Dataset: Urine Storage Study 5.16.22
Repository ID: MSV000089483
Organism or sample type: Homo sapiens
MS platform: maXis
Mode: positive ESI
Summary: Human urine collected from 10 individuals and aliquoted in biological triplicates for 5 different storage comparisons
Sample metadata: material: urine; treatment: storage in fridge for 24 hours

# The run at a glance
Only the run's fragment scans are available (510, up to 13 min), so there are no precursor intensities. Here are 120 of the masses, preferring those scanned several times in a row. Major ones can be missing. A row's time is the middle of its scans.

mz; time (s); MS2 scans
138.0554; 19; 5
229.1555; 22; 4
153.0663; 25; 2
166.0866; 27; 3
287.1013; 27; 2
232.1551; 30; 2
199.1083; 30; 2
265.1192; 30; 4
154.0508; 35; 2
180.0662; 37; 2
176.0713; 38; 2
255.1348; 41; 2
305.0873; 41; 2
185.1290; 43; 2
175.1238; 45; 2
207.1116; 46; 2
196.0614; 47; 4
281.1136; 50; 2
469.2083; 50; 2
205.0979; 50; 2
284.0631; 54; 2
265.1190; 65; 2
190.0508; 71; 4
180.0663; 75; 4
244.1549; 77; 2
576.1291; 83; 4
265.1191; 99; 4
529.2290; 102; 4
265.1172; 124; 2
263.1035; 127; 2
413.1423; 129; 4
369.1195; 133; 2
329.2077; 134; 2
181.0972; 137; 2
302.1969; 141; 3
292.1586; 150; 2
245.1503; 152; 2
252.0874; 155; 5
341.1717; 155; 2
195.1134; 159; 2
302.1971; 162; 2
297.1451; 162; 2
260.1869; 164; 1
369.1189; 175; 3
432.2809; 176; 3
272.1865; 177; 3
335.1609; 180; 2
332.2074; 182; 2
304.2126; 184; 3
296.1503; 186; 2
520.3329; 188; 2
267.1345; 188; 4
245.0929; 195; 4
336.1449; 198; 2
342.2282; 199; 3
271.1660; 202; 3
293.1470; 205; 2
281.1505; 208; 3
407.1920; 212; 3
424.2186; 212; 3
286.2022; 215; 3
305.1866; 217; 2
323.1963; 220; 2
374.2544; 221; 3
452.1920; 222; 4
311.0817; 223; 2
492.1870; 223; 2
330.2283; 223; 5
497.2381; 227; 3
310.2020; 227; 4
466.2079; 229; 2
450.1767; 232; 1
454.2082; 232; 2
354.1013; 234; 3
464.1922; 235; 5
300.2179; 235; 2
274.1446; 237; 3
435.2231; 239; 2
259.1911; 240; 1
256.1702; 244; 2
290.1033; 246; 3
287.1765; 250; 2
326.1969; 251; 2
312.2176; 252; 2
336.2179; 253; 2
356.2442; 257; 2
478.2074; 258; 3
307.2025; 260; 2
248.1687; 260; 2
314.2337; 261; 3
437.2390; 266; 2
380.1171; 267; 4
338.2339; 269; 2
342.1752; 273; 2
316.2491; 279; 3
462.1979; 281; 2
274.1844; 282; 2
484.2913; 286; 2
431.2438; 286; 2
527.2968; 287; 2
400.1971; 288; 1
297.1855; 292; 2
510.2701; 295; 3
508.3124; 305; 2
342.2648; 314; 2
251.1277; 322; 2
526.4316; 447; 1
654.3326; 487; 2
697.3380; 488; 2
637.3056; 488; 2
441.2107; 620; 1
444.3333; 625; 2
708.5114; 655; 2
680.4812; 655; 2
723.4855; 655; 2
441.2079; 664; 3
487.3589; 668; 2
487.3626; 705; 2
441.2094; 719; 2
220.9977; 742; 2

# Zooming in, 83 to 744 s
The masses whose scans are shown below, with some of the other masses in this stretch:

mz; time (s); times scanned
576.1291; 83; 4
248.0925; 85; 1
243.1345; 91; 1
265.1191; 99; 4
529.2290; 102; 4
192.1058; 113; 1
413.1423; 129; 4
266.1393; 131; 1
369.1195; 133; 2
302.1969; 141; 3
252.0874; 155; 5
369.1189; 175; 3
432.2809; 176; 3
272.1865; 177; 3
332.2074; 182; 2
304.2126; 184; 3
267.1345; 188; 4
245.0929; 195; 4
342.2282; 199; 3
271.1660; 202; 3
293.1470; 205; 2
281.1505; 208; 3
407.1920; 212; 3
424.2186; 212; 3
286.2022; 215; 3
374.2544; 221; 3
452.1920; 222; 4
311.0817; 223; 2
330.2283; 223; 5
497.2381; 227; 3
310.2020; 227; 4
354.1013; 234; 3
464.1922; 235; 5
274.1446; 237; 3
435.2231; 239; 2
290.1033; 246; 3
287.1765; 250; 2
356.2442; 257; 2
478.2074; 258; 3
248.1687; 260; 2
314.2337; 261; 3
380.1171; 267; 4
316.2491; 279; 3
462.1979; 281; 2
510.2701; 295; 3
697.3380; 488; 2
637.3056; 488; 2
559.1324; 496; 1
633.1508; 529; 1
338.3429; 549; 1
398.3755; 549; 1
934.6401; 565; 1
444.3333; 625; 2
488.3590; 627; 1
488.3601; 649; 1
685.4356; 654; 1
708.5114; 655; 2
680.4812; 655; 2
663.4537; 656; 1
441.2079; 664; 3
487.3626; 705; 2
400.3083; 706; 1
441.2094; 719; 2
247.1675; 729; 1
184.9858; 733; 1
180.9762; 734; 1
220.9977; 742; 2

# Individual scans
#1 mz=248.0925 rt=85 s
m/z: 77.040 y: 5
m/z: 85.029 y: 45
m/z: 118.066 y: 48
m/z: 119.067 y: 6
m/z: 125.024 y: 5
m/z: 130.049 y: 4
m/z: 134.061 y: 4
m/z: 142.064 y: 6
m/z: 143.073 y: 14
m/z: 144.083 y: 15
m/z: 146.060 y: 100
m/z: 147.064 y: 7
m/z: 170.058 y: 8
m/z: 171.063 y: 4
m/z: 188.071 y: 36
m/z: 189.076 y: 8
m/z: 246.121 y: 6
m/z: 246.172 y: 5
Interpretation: Ion C13H14NO4+, likely [M+H]+ of C13H13NO4; structure open.
Peaks:
77.040 = C6H5+
85.029 = C4H5O2+
118.066 = C8H8N+
125.024 = C6H5O3+
134.061 = C8H8NO+
143.073 = C10H9N+•
146.060 = C9H8NO+
188.071 = C11H10NO2+

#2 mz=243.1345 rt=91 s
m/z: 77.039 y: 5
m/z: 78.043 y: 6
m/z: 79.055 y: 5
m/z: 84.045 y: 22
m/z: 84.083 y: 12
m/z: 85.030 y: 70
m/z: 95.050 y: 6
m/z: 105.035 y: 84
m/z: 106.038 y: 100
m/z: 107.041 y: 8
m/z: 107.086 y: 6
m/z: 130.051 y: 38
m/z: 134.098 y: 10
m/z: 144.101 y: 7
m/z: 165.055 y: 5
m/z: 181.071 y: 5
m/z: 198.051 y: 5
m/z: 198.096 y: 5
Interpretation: Ion C11H19N2O4+, likely [M+H]+ of C11H18N2O4; structure open. Likely class: Carboxylic acids and derivatives. This scan alone may not settle the call.
Structure candidates for C11H18N2O4 [M+H]+, most likely first:
0.17 5-amino-2-(hex-2-enoylamino)-5-oxopentanoic acid, CCCC=CC(=O)NC(CCC(N)=O)C(=O)O (in silico)
0.83 not listed
Peaks:
77.039 = C6H5+
79.055 = C6H7+
84.045 = C4H6NO+
85.030 = C4H5O2+
95.050 = C6H7O+
105.035 = C7H5O+
107.086 = C8H11+
130.051 = C5H8NO3+
165.055 = C9H9O3+

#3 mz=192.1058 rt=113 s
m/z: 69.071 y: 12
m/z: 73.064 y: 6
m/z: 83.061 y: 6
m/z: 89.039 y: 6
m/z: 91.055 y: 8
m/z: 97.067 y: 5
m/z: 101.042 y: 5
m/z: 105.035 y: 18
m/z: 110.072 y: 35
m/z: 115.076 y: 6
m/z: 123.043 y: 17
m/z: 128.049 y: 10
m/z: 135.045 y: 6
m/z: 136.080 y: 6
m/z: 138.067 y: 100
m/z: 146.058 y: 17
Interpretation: Tentative composition C8H18NO2S+. This spectrum alone may not be enough to confirm it. Much of the strong signal is not assigned to this ion.

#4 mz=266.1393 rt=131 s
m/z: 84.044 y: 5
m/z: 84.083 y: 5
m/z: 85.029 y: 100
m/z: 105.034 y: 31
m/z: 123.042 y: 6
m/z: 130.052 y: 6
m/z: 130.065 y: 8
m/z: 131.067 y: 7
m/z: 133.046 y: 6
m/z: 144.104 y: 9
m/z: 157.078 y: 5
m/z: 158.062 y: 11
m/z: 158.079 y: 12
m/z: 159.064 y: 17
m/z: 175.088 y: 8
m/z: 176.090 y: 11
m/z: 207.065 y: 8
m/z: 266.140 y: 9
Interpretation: Composition C14H20NO4+; not identified further. This scan alone may not settle the call.
Peaks:
85.029 = C4H5O2+
105.034 = C7H5O+
130.065 = C9H8N+
266.140 = precursor

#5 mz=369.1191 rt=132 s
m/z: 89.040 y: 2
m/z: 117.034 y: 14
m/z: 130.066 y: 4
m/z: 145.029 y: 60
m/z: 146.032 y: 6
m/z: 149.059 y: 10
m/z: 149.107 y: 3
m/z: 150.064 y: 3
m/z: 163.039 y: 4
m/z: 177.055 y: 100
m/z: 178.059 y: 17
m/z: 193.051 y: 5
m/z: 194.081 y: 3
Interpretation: [M+H]+ of C17H20O9; best candidate, uncertain: 3-O-Feruloylquinic acid, COc1cc(C=CC(=O)OC2CC(O)(C(=O)O)CC(O)C2O)ccc1O.
Structure candidates for C17H20O9 [M+H]+, most likely first:
0.68 3-O-Feruloylquinic acid, COc1cc(C=CC(=O)OC2CC(O)(C(=O)O)CC(O)C2O)ccc1O
0.08 COc1ccc(C=CC(=O)OC2CC(O)(C(=O)O)CC(O)C2O)cc1O
0.04 4-Feruloylquinic acid, COc1cc(C=CC(=O)OC2C(O)CC(O)(C(=O)O)CC2O)ccc1O
0.20 not listed
Peaks:
117.034 = C8H5O+
145.029 = C9H5O2+
177.055 = C10H9O3+
193.051 = C10H9O4+

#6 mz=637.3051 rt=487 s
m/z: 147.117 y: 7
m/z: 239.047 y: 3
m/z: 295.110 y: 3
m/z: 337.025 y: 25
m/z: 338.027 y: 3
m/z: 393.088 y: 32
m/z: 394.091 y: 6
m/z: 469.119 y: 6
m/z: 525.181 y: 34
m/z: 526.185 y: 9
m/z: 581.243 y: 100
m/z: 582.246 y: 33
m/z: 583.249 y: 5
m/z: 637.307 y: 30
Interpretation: Tentative composition C33H51O8P2+.

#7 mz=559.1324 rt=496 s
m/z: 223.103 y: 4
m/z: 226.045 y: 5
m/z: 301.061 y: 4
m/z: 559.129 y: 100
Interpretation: Reads as siloxane background ion. This scan alone may not settle the call.

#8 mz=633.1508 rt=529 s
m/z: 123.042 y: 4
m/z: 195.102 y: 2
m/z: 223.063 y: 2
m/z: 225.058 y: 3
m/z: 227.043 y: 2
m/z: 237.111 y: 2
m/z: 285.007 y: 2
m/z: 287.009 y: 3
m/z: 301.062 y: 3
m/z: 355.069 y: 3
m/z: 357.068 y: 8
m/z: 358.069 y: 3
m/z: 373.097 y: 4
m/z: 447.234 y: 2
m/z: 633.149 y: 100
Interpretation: Reads as siloxane background ion. This scan alone may not settle the call.

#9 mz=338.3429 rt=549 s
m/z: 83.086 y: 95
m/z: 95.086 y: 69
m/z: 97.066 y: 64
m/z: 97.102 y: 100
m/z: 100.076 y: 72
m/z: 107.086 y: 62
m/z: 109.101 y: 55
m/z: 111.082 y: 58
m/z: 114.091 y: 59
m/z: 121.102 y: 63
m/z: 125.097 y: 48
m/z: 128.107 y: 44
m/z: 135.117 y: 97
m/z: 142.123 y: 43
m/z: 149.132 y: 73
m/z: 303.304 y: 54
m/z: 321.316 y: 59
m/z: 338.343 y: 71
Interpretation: Ion C22H44NO+, likely [M+H]+ of C22H43NO; structure open. Likely class: Fatty Acyls.
Peaks:
83.086 = C6H11+
95.086 = C7H11+
97.066 = C6H9O+
97.102 = C7H13+
100.076 = C5H10NO+
107.086 = C8H11+
109.101 = C8H13+
111.082 = C7H11O+
114.091 = C6H12NO+
121.102 = C9H13+
125.097 = C8H13O+
128.107 = C7H14NO+
135.117 = C10H15+
142.123 = C8H16NO+
149.132 = C11H17+
321.316 = C22H41O+
338.343 = precursor

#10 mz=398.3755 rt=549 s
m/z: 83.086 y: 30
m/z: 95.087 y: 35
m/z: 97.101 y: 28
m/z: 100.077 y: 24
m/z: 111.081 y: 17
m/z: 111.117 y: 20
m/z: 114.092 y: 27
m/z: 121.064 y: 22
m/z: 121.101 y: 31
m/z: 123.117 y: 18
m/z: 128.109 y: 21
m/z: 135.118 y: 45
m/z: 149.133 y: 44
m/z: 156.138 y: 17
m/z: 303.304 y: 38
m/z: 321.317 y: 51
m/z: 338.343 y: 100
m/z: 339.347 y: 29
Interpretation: Fragments with one fitting formula: 149.133 C11H17+, 123.117 C9H15+, 121.101 C9H13+, 114.092 C6H12NO+, 111.081 C7H11O+, 100.077 C5H10NO+, 97.101 C7H13+, 83.086 C6H11+. Formula: undetermined. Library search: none.

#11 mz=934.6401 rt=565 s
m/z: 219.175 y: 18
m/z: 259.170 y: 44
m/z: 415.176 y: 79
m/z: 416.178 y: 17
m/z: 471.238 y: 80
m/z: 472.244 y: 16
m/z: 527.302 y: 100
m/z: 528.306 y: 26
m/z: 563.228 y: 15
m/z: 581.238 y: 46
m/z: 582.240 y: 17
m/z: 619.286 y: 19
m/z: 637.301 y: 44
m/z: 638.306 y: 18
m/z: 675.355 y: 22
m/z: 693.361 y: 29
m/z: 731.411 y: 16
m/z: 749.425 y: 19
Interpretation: Tentative composition C56H88NO10+. This scan alone may not settle the call.

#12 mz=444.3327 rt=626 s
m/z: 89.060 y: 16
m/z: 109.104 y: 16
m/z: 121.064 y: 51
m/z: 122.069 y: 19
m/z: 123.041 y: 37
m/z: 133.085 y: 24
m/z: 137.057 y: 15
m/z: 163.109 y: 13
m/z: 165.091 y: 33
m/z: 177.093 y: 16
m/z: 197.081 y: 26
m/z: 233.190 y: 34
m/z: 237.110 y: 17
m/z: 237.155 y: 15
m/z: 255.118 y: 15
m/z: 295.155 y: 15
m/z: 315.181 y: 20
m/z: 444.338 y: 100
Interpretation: Composition C24H46NO6+; not identified further. This scan alone may not settle the call.

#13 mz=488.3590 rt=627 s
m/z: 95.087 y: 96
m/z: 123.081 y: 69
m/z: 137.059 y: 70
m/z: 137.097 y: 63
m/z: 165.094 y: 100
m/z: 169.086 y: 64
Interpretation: Tentative composition C26H50NO7+. This scan alone may not settle the call.

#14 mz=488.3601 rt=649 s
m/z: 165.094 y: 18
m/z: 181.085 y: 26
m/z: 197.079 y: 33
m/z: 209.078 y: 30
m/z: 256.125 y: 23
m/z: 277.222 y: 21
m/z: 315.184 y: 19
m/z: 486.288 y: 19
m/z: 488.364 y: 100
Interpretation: Composition C26H50NO7+; not identified further. This scan alone may not settle the call.

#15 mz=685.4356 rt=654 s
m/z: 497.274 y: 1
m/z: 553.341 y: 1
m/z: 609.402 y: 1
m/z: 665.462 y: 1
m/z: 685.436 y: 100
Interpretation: Tentative composition C42H63NaO4P+. This ion alone may not settle the call.

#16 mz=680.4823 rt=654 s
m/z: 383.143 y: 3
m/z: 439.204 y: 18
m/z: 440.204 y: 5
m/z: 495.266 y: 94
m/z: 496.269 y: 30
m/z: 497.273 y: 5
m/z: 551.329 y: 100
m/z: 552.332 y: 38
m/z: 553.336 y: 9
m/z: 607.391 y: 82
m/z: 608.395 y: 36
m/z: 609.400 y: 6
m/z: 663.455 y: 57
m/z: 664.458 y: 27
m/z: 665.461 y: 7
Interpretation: [M+NH4]+ of C42H63O4P, probably Tris(2,4-di-tert-butylphenyl)phosphate, CC(C)(C)c1ccc(OP(=O)(Oc2ccc(C(C)(C)C)cc2C(C)(C)C)Oc2ccc(C(C)(C)C)cc2C(C)(C)C)c(C(C)(C)C)c1.

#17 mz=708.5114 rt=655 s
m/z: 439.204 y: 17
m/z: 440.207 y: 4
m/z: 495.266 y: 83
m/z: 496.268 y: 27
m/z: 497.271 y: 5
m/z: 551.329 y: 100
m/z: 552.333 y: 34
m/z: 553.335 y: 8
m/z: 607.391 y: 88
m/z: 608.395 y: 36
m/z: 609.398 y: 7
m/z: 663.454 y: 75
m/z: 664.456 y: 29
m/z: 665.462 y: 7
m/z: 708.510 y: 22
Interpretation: Mass differences fit C2H7N to 663.454. Tentative formulas, best first: C46H66N3O3+, score 0.08. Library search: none.

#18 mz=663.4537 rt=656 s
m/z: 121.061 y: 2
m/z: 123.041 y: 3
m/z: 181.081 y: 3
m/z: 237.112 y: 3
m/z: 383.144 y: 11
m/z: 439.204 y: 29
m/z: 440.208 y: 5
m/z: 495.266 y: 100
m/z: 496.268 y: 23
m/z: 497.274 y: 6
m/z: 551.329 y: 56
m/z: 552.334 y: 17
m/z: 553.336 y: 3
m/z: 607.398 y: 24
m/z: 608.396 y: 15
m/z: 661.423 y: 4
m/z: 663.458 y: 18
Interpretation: Comes out with scan 16, and together they fit one molecule, C42H63O4P, as [M+NH4]+ there and [M+H]+ here. So this ion is probably C42H64O4P+.

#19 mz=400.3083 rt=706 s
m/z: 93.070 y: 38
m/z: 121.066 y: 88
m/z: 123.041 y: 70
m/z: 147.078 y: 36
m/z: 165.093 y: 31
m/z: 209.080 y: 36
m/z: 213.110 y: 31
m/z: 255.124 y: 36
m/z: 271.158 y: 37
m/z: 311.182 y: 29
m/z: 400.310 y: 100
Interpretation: Composition C22H42NO5+; not identified further. This scan alone may not settle the call.

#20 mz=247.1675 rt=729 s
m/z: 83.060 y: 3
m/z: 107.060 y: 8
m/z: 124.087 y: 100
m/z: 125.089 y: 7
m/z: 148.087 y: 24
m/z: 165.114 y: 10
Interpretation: Tentative composition C12H19N6+.
Peaks:
107.060 = C6H7N2+
124.087 = C6H10N3+
148.087 = C8H10N3+
165.114 = C8H13N4+

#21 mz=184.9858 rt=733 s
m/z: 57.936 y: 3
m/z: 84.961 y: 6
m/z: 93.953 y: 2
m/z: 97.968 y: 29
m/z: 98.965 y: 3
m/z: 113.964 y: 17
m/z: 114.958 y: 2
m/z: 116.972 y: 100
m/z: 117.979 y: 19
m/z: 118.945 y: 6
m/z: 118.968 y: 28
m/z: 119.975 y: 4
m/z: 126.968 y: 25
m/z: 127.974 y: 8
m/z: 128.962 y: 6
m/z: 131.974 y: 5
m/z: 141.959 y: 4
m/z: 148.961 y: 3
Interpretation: Reads as inorganic or metal-containing ion.

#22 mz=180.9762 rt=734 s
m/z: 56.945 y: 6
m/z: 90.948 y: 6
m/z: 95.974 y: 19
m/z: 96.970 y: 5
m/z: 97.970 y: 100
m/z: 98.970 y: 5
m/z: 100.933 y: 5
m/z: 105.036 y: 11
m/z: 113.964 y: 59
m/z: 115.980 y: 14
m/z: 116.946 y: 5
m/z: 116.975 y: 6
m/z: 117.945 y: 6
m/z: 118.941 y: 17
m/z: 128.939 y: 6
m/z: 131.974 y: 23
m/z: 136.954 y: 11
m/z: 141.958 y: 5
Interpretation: Reads as inorganic or metal-containing ion.

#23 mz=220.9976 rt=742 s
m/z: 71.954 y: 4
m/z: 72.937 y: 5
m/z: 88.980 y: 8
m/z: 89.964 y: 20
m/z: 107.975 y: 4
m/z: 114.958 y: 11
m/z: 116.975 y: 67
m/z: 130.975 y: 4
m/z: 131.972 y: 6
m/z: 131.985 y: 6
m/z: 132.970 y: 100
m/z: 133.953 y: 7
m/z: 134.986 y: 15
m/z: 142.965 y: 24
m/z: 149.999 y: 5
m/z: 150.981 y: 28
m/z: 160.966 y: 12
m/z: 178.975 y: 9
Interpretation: Reads as inorganic or metal-containing ion.

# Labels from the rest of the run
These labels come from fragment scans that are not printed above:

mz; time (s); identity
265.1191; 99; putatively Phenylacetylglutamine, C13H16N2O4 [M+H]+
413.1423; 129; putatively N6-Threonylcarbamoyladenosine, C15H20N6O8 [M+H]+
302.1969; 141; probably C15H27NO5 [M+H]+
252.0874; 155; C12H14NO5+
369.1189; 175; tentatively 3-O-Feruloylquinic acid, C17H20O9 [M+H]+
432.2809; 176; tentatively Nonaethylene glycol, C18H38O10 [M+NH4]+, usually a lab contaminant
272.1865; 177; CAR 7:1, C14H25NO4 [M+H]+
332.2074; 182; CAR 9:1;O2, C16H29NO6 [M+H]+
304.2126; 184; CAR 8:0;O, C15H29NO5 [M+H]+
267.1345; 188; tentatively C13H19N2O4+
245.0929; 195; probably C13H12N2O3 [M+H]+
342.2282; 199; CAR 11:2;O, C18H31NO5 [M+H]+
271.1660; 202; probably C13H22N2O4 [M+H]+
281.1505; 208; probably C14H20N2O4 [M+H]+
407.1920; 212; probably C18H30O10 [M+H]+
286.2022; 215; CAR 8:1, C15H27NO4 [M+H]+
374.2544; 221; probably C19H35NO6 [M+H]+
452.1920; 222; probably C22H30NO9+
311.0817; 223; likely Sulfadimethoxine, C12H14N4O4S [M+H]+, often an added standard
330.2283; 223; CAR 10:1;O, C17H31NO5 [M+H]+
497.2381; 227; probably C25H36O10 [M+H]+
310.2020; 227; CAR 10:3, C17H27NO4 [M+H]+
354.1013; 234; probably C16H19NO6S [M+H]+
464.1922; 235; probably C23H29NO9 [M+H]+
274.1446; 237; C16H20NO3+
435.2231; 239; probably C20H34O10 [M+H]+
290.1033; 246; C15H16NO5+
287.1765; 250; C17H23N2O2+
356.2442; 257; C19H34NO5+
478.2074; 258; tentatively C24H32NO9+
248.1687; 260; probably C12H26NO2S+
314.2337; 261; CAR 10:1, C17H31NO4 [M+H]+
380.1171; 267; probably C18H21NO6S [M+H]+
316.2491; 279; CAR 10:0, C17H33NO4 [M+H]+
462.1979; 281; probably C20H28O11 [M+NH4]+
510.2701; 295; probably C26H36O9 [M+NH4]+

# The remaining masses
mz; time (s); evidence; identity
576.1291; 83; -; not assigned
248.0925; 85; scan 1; probably C13H13NO4 [M+H]+
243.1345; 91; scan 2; probably C11H18N2O4 [M+H]+
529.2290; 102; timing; probably [2M+H]+ of the molecule that gives 265.1191 (putatively Phenylacetylglutamine)
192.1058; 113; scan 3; tentatively C8H18NO2S+ (the spectrum may be mixed)
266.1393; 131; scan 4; probably C14H20NO4+
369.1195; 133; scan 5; tentatively 3-O-Feruloylquinic acid, C17H20O9 [M+H]+
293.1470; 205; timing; probably [M+Na]+ of the molecule that gives 271.1660 (C13H22N2O4)
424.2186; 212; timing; probably [M+NH4]+ of the molecule that gives 407.1920 (C18H30O10)
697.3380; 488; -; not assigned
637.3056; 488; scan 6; tentatively C33H51O8P2+
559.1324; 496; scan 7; probably a siloxane background ion
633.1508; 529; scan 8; probably a siloxane background ion
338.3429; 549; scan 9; probably C22H43NO [M+H]+
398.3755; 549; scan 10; not assigned
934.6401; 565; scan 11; tentatively C56H88NO10+
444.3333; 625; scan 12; probably C24H46NO6+
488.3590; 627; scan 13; tentatively C26H50NO7+
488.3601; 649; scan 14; probably C26H50NO7+
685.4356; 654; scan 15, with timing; probably [M+Na]+ of the molecule that gives 680.4812 (likely Tris(2,4-di-tert-butylphenyl)phosphate), usually a lab contaminant
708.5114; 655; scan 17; not assigned
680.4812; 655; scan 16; likely Tris(2,4-di-tert-butylphenyl)phosphate, C42H63O4P [M+NH4]+, usually a lab contaminant
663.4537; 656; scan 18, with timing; probably [M+H]+ of the molecule that gives 680.4812 (likely Tris(2,4-di-tert-butylphenyl)phosphate), usually a lab contaminant
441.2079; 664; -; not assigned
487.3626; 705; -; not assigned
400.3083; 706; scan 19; probably C22H42NO5+
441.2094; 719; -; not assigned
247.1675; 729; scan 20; tentatively C12H19N6+
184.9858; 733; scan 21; probably an inorganic or metal-containing ion
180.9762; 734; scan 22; probably an inorganic or metal-containing ion
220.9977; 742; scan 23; probably an inorganic or metal-containing ion

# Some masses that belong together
- At 99 s, 2 masses probably come from one molecule, putatively Phenylacetylglutamine (C13H16N2O4): 265.1191 [M+H]+ and 529.2290 [2M+H]+.
- At 202 s, 2 masses probably come from one molecule, C13H22N2O4: 271.1660 [M+H]+ and 293.1470 [M+Na]+.
- At 212 s, 2 masses probably come from one molecule, C18H30O10: 407.1920 [M+H]+ and 424.2186 [M+NH4]+.
- At 655 s, 3 masses probably come from one molecule, likely Tris(2,4-di-tert-butylphenyl)phosphate (C42H63O4P), usually a lab contaminant: 680.4812 [M+NH4]+, 663.4537 [M+H]+ and 685.4356 [M+Na]+.